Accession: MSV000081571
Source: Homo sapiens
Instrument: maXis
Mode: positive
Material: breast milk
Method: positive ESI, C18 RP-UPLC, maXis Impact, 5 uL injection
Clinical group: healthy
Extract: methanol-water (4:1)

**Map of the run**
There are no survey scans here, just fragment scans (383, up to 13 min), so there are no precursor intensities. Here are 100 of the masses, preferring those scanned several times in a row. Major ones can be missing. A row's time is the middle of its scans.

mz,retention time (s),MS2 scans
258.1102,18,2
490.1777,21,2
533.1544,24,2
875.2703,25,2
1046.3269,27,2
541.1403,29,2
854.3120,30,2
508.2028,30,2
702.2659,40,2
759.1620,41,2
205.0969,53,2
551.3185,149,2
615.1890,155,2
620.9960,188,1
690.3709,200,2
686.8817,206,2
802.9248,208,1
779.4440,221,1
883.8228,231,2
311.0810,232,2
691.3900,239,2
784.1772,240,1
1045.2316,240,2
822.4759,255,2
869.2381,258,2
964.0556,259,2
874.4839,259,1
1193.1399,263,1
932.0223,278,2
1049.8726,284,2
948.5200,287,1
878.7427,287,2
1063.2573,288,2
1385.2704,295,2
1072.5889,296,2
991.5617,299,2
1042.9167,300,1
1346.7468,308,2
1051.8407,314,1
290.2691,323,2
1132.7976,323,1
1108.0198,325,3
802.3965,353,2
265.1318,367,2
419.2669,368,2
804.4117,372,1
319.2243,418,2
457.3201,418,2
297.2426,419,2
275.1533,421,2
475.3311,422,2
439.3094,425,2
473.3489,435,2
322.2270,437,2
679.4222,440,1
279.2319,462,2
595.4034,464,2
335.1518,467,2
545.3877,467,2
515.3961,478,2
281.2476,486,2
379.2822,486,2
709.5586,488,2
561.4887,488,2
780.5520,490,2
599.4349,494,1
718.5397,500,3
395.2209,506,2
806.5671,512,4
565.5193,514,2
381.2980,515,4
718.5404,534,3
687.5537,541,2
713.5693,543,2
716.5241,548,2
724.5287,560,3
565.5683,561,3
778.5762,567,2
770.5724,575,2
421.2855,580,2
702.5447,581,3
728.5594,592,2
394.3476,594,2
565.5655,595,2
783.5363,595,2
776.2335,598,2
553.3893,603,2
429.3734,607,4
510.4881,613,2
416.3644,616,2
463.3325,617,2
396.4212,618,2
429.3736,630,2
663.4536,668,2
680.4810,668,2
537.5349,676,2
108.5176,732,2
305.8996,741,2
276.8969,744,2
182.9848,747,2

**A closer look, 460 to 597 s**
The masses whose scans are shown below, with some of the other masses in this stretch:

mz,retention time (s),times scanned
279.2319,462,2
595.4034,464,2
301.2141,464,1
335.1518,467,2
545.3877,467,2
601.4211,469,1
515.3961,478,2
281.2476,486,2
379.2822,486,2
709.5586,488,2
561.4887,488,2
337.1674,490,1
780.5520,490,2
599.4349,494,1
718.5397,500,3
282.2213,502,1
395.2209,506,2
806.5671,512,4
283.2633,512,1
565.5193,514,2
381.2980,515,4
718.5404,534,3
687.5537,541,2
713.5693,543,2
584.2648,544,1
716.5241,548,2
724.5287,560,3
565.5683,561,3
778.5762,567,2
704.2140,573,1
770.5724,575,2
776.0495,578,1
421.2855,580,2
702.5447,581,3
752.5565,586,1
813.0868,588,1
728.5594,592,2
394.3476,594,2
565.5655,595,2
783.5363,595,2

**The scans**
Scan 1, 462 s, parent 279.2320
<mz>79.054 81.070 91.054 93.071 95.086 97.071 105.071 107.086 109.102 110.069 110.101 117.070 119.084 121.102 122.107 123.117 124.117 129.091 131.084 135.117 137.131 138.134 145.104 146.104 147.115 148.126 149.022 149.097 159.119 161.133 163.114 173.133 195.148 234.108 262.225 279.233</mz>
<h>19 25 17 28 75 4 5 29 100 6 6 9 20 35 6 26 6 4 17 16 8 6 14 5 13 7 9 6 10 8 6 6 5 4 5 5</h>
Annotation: Likely the lipid FA 18:3 (C18H30O2, [M+H]+). (p = 0.79).
Fragment ions: 79.054: C6H7+ | 81.070: C6H9+ | 91.054: C7H7+ | 95.086: C7H11+ | 105.071: C8H9+ | 109.102: C8H13+ | 117.070: C9H9+ | 121.102: C9H13+ | 123.117: C9H15+ | 129.091: C7H13O2+ | 135.117: C10H15+ | 137.131: C10H17+ | 161.133: C12H17+ | 279.233: precursor

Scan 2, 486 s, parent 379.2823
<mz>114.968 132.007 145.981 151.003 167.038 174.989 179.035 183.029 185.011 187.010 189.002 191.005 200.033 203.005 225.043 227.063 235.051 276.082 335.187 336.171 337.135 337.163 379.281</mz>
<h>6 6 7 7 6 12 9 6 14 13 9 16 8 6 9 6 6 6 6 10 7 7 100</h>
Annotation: The ion is C21H40NaO4+. Another ion of the same compound would help confirm this.

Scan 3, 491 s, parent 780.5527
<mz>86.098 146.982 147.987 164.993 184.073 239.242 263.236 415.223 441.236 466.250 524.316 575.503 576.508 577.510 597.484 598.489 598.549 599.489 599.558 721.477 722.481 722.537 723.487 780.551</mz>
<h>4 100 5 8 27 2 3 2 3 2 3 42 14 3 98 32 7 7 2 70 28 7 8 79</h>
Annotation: Tentatively the lipid PC 34:2 (C42H80NO8P, [M+Na]+). (p = 0.60).
Fragment ions: 146.982: C2H5NaO4P+ | 164.993: C2H7NaO5P+ | 575.503: C37H67O4+ | 721.477: C39H71NaO8P+ loss of C3H9N | 780.551: precursor

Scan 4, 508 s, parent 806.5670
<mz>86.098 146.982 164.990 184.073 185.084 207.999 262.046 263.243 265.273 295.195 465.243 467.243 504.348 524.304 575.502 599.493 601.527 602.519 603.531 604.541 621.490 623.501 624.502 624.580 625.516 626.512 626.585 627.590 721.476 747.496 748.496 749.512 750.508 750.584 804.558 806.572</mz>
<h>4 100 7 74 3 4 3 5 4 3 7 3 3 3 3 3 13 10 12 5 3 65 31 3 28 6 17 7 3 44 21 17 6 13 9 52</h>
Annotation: The ion is C46H81NO8P+. (p = 0.95).
Fragment ions: 184.073: C5H15NO4P+ | 603.531: C39H71O4+ | 626.585: C42H76NO2+ | 747.496: C43H72O8P+ loss of C3H9N | 749.512: C43H74O8P+ loss of C3H7N | 750.508: C42H73NO8P+ loss of C4H8 | 806.572: precursor

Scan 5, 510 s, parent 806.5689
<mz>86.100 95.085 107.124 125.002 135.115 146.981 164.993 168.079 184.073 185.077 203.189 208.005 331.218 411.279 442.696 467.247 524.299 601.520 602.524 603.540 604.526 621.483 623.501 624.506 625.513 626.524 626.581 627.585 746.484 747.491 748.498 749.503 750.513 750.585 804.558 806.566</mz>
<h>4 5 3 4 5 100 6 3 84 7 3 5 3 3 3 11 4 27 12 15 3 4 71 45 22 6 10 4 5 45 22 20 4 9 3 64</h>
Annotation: The ion is C46H81NO8P+. (p = 0.95).
Fragment ions: 95.085: C7H11+ | 184.073: C5H15NO4P+ | 601.520: C39H69O4+ | 626.524: C37H73NO4P+ | 747.491: C43H72O8P+ loss of C3H9N | 806.566: precursor

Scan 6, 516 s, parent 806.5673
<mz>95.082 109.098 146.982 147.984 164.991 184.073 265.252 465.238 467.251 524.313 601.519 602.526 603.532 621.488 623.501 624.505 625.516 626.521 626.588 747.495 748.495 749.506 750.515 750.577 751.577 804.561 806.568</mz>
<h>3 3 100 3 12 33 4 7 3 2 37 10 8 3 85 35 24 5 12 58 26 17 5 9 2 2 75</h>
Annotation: Best ion formula, uncertain: C44H82NNaO8P+. (p = 0.74).
Fragment ions: 146.982: C2H5NaO4P+ | 465.238: C23H39NaO6P+ | 601.519: C39H69O4+ | 626.588: C42H76NO2+ | 747.495: C41H73NaO8P+ loss of C3H9N | 749.506: C41H75NaO8P+ loss of C3H7N

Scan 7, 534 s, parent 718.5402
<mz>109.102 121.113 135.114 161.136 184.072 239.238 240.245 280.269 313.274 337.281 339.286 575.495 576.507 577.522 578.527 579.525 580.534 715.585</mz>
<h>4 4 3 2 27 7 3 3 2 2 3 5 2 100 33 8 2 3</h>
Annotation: The ion is C39H77NO8P+. A better scan would help confirm this.

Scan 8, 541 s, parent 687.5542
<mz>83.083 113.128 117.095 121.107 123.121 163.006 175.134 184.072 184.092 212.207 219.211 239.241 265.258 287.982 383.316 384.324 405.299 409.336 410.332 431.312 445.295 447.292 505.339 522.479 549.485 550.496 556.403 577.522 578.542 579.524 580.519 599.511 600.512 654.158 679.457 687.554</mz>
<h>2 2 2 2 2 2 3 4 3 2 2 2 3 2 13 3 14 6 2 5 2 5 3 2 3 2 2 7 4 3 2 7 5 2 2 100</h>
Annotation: The ion is C41H76NaO6+. A better scan would help confirm this.

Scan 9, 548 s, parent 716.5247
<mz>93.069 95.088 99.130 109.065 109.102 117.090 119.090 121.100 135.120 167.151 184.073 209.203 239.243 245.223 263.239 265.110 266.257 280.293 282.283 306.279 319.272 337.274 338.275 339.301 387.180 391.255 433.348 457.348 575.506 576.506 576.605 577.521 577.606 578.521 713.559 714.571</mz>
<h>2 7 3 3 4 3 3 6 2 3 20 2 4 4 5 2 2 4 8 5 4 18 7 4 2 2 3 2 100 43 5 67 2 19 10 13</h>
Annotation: The ion is C39H75NO8P+. A better scan would help confirm this.

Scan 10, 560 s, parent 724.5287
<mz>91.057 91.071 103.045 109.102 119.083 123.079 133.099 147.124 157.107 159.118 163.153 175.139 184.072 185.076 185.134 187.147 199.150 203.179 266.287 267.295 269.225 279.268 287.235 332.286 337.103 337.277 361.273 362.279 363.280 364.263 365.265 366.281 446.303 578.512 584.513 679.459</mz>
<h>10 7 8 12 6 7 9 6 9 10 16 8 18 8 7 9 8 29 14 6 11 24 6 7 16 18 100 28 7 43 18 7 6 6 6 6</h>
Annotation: Likely formula C41H74NO7P ([M+H]+, ion C41H75NO7P+). (p = 0.87). Class: Glycerophospholipids.
Fragment ions: 123.079: C8H11O+ | 184.072: C5H15NO4P+ | 187.147: C14H19+ | 203.179: C15H23+ | 269.225: C20H29+ | 279.268: C19H35O+ | 287.235: C20H31O+ | 337.277: C24H35N+• | 361.273: C23H37O3+ | 364.263: C25H34NO+ | 446.303: C23H45NO5P+ | 578.512: C36H68NO4+ | 584.513: C35H71NO3P+

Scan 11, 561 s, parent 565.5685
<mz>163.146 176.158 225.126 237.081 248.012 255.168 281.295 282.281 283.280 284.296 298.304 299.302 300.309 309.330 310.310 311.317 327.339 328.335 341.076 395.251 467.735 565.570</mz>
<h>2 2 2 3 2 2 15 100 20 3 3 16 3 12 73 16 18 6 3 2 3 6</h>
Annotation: The ion is C36H73N2O2+. A better scan would help confirm this.

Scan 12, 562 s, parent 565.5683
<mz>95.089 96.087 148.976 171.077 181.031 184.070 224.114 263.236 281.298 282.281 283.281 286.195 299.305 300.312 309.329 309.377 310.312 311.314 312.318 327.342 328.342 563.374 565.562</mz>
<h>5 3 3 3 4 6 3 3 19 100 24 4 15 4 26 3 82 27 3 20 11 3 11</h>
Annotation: The ion is C36H73N2O2+. A better scan would help confirm this.

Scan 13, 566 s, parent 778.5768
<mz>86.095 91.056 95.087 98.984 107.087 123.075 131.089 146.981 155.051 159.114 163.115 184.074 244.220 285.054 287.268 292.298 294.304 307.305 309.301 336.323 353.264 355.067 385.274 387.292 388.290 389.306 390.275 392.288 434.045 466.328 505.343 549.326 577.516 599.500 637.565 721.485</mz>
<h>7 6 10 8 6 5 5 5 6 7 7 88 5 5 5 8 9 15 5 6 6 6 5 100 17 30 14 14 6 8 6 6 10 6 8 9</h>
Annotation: Best ion formula, uncertain: C45H81NO7P+. (p = 0.83). Class: Glycerophospholipids. A better scan would help confirm this.
Fragment ions: 86.095: C5H12N+ | 98.984: H4O4P+ | 292.298: C20H38N+ | 385.274: C25H37O3+ | 387.292: C28H37N+• | 389.306: C25H41O3+ | 390.275: C20H41NO4P+ | 466.328: C23H49NO6P+ | 505.343: C30H50O4P+ | 577.516: C37H69O4+ | 599.500: C39H67O4+ | 637.565: C40H78O3P+

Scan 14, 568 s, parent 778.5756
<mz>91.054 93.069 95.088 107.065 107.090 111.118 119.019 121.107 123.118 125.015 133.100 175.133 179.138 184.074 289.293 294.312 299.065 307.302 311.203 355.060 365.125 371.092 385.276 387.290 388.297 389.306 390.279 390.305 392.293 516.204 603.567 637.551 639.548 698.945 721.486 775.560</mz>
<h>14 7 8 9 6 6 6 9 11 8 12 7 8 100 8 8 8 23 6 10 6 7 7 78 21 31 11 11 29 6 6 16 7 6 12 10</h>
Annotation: The ion is C45H81NO7P+. (p = 0.99).
Fragment ions: 91.054: C7H7+ | 93.069: C7H9+ | 175.133: C9H19O3+ | 184.074: C5H15NO4P+ | 387.290: C25H39O3+ | 388.297: C21H43NO3P+ | 390.279: C27H36NO+ | 603.567: C40H75O3+ | 639.548: C39H76O4P+

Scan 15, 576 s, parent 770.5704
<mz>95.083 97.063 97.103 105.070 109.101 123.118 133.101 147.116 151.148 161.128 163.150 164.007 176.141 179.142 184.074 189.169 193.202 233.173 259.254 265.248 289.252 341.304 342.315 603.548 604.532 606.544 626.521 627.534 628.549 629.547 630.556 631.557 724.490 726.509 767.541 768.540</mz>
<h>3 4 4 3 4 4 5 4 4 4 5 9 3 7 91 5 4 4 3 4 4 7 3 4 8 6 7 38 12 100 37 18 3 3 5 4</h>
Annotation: The ion is C43H81NO8P+. (p = 0.99). Class: Glycerophospholipids.
Fragment ions: 109.101: C8H13+ | 133.101: C10H13+ | 151.148: C11H19+ | 179.142: C12H19O+ | 184.074: C5H15NO4P+ | 233.173: C12H25O4+ | 289.252: C20H33O+ | 341.304: C21H41O3+ | 606.544: C38H72NO4+ | 627.534: C41H71O4+ | 629.547: C41H73O4+ | 630.556: C37H77NO4P+

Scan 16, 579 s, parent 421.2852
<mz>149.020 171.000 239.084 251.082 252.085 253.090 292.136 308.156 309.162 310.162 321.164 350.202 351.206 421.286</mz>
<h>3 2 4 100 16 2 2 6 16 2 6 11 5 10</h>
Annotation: Likely formula C27H36N2O2 ([M+H]+, ion C27H37N2O2+). A better scan would help confirm this. (p = 0.74).
Possible structures for C27H36N2O2 [M+H]+ (probability): 29% 1-(2-ethylhexylamino)-4-(pentylamino)anthracene-9,10-dione, CCCCCNc1ccc(NCC(CC)CCCC)c2c1C(=O)c1ccccc1C2=O | 16% CCCCC(CC)CNc1ccc(NCCC(C)C)c2c1C(=O)c1ccccc1C2=O | 55% other
Fragment ions: 251.082: C15H11N2O2+ | 421.286: precursor

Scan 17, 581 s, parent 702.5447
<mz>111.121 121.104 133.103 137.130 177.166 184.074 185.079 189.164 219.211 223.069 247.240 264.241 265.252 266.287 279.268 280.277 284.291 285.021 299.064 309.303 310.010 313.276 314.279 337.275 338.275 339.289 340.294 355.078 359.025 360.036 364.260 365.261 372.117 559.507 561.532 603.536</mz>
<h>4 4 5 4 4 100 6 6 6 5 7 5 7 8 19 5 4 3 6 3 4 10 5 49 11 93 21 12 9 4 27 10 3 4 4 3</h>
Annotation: The ion is C39H77NO7P+. (p = 0.96).
Fragment ions: 219.211: C16H27+ | 265.252: C18H33O+ | 279.268: C19H35O+ | 313.276: C22H35N+• | 339.289: C21H39O3+ | 364.260: C18H39NO4P+

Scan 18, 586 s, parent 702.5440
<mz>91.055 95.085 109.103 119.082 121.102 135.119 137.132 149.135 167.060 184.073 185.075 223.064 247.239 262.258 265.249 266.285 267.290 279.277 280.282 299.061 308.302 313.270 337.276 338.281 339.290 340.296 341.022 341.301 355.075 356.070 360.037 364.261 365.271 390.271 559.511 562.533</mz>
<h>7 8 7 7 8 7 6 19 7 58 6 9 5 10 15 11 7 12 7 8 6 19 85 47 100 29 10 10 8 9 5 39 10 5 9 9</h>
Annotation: The ion is C39H77NO7P+. (p = 0.99).
Fragment ions: 91.055: C7H7+ | 95.085: C7H11+ | 121.102: C9H13+ | 137.132: C10H17+ | 184.073: C5H15NO4P+ | 266.285: C18H36N+ | 337.276: C24H35N+• | 338.281: C17H41NO3P+ | 339.290: C21H39O3+ | 562.533: C33H73NO3P+

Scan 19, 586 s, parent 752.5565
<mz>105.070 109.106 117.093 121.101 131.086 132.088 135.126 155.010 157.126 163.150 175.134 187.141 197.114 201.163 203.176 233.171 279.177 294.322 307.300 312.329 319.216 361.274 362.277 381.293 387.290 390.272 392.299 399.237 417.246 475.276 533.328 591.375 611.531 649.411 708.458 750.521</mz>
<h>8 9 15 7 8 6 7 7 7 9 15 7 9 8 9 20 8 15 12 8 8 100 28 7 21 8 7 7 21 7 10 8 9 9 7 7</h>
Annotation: Likely the lipid PE O-38:5 (C43H78NO7P, [M+H]+). (p = 0.76).
Fragment ions: 105.070: C8H9+ | 121.101: C9H13+ | 155.010: C3H8O5P+ | 175.134: C12H17N+• | 201.163: C15H21+ | 307.300: C21H39O+ | 361.274: C23H37O3+ | 387.290: C25H39O3+

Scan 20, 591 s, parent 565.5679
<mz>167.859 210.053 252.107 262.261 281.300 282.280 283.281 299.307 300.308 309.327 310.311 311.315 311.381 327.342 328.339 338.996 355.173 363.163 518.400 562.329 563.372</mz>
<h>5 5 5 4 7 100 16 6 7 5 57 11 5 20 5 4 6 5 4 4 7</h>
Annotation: [M+H]+ of C36H72N2O2; probably N-[2-(hexadecanoylamino)ethyl]octadecanamide, CCCCCCCCCCCCCCCCCC(=O)NCCNC(=O)CCCCCCCCCCCCCCC or a near isomer. A better scan would help confirm this. (p = 0.74).
Fragment ions: 282.280: C18H36NO+ | 309.327: C20H41N2+ | 310.311: C20H40NO+

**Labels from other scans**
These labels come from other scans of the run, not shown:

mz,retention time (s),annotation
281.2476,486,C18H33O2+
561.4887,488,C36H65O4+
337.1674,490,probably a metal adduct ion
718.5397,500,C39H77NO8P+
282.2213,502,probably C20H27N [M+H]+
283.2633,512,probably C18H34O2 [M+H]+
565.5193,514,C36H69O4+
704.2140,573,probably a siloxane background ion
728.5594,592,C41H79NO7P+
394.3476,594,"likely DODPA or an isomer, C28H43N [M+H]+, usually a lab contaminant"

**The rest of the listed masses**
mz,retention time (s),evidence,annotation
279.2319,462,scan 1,"likely FA 18:3, C18H30O2 [M+H]+"
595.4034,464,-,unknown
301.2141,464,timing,probably [M+Na]+ of the molecule that gives 279.2319 (likely FA 18:3)
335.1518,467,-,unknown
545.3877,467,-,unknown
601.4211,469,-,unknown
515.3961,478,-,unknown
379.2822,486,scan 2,probably C21H40NaO4+
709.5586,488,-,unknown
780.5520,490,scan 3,"tentatively PC 34:2, C42H80NO8P [M+Na]+"
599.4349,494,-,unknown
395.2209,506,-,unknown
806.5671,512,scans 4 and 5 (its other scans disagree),C46H81NO8P+
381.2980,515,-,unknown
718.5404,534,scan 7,probably C39H77NO8P+
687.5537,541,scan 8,probably C41H76NaO6+
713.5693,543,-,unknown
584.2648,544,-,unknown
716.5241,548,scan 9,probably C39H75NO8P+
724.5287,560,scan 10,probably C41H74NO7P [M+H]+
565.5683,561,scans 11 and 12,probably C36H73N2O2+
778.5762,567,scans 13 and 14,tentatively C45H81NO7P+
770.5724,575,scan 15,C43H81NO8P+
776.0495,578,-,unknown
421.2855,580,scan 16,probably C27H36N2O2 [M+H]+
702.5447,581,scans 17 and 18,C39H77NO7P+
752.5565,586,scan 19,"likely PE O-38:5, C43H78NO7P [M+H]+"
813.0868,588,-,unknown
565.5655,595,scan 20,"likely N-[2-(hexadecanoylamino)ethyl]octadecanamide or an isomer, C36H72N2O2 [M+H]+, usually a lab contaminant"
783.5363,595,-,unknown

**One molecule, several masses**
- At 462 s, 2 masses probably come from one molecule, likely FA 18:3 (C18H30O2): 279.2319 [M+H]+ and 301.2141 [M+Na]+.